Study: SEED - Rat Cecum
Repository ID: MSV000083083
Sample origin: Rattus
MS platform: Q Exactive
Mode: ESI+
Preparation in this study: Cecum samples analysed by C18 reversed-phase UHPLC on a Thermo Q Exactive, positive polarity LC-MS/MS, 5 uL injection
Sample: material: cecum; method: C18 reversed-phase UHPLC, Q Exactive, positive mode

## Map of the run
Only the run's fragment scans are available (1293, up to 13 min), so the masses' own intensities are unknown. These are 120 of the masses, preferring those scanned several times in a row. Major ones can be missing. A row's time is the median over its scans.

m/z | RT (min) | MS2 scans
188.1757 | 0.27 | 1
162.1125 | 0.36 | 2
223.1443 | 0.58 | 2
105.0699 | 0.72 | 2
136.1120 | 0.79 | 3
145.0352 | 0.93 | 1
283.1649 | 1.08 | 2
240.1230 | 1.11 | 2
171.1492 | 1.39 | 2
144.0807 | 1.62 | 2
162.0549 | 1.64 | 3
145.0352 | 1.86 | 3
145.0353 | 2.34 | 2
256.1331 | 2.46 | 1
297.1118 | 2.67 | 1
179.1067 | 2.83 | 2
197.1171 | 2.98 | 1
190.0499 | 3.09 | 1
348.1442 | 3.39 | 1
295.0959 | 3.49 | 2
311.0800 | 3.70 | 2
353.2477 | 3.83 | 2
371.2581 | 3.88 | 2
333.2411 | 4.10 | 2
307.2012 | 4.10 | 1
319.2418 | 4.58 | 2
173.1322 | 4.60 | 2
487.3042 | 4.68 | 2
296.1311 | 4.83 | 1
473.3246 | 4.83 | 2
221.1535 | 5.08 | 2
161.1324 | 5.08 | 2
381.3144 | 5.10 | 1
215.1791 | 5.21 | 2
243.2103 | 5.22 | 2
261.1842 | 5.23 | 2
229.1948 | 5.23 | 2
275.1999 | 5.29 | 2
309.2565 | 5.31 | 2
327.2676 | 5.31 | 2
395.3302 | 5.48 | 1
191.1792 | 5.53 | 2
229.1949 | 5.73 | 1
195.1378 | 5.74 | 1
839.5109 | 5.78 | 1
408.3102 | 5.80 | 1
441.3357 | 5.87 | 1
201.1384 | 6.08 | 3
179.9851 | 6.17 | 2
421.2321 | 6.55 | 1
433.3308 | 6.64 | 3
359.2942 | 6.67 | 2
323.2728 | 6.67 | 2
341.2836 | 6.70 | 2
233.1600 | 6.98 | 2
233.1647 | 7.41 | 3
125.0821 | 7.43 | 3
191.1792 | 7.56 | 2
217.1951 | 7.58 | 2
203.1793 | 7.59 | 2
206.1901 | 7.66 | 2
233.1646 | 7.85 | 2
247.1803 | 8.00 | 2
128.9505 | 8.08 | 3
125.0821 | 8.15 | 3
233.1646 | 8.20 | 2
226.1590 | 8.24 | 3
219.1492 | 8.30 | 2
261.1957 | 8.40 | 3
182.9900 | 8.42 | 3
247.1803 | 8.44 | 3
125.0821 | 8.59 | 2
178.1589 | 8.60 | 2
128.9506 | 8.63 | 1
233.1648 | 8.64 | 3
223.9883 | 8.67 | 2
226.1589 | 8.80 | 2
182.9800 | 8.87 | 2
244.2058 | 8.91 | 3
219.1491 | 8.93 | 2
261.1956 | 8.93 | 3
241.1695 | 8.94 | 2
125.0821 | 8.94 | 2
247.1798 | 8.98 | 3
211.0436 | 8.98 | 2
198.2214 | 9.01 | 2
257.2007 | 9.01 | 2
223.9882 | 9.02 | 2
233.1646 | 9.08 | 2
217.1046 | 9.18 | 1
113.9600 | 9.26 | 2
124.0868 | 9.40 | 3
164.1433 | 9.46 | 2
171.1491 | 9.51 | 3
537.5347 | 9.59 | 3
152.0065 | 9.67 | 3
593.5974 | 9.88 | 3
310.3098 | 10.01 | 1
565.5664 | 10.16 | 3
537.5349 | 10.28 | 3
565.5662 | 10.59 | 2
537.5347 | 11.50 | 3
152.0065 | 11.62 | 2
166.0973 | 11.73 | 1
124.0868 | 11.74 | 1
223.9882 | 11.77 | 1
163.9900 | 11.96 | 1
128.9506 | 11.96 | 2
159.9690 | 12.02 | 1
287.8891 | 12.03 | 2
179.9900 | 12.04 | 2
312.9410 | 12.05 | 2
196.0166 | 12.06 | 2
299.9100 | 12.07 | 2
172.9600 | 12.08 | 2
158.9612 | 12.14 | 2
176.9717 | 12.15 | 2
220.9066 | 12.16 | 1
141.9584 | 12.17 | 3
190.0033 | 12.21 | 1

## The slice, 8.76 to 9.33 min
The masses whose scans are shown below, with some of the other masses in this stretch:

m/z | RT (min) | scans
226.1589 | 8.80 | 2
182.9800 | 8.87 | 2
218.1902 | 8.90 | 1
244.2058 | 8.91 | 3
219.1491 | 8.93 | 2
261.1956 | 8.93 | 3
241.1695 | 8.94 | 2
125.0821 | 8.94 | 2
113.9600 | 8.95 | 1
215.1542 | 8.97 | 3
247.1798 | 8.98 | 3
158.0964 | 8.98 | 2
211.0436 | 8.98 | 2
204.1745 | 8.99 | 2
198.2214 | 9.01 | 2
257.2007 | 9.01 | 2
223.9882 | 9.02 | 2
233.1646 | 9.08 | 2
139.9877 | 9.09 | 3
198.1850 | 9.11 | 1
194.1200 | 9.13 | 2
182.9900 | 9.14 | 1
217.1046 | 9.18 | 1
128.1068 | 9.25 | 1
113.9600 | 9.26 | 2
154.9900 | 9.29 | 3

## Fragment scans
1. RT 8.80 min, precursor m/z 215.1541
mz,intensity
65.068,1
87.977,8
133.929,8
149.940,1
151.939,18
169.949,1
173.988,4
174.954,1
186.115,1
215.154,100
Reads as inorganic or metal-containing ion.

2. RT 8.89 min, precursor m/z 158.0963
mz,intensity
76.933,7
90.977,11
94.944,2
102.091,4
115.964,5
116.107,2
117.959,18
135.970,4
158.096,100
Reads as inorganic or metal-containing ion.

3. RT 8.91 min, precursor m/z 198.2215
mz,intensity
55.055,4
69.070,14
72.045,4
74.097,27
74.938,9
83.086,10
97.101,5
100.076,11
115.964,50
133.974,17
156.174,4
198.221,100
Likely formula C13H27N ([M+H]+, ion C13H28N+).

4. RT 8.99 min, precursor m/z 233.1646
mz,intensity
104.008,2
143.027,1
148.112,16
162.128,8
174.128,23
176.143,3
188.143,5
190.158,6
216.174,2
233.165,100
Likely formula C14H20N2O ([M+H]+, ion C14H21N2O+).
Peaks: 148.112 C10H14N+ (loss of C4H7NO) | 162.128 C11H16N+ (loss of C3H5NO) | 174.128 C12H16N+ (loss of C2H5NO) | 176.143 C12H18N+ (loss of C2H3NO) | 188.143 C13H18N+ (loss of CH3NO) | 190.158 C13H20N+ (loss of HNCO) | 233.165 precursor

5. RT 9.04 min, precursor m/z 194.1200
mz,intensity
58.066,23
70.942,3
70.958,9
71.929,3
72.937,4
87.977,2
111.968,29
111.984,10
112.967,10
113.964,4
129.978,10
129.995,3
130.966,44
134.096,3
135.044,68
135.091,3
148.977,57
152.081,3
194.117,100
Likely formula C11H15NO2 ([M+H]+, ion C11H16NO2+).

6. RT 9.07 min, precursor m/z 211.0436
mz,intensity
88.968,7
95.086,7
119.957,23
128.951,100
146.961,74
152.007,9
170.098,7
Reads as inorganic or metal-containing ion.

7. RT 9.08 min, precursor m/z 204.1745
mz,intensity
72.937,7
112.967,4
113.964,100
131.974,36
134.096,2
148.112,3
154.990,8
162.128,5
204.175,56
Tentative composition C14H22N+. The call may need more than this one scan. Much of the strong signal is not assigned to this ion.

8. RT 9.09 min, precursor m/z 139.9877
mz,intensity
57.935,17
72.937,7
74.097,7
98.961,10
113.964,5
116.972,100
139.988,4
Probably not a sample metabolite as such: nickel adduct ion, NiC4H6N2+.

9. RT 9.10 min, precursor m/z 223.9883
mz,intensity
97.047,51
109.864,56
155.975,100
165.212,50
Reads as inorganic or metal-containing ion. This scan alone may not settle the call.

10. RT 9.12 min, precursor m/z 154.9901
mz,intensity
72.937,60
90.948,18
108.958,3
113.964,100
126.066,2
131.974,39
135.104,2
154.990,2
Reads as inorganic or metal-containing ion.

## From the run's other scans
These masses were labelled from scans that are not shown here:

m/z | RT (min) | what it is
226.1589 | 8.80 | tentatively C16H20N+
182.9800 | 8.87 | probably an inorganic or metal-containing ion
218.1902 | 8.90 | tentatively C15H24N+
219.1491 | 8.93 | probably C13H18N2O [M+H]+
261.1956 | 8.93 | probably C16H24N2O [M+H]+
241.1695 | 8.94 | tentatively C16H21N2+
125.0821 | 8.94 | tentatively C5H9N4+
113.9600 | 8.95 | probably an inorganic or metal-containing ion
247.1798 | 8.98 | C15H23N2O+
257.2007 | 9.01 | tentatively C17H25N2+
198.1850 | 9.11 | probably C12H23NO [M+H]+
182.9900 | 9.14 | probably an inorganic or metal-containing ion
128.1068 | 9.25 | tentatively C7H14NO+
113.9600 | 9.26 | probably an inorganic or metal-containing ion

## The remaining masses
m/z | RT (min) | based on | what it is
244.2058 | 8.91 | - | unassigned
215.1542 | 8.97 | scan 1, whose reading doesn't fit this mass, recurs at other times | unassigned (perhaps background, or a peak's tail)
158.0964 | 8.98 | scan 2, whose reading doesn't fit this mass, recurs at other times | unassigned (perhaps background, or a peak's tail)
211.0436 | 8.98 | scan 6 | probably an inorganic or metal-containing ion
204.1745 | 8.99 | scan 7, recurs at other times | tentatively C14H22N+ (the spectrum may be mixed) (perhaps background, or a peak's tail)
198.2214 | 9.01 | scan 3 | probably C13H27N [M+H]+
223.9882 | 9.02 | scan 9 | probably an inorganic or metal-containing ion
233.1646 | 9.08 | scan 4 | probably C14H20N2O [M+H]+
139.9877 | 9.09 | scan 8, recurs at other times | probably a nickel adduct ion (perhaps background, or a peak's tail)
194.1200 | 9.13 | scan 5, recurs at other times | probably C11H15NO2 [M+H]+ (perhaps background, or a peak's tail)
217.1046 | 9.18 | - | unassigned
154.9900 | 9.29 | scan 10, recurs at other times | probably an inorganic or metal-containing ion (perhaps background, or a peak's tail)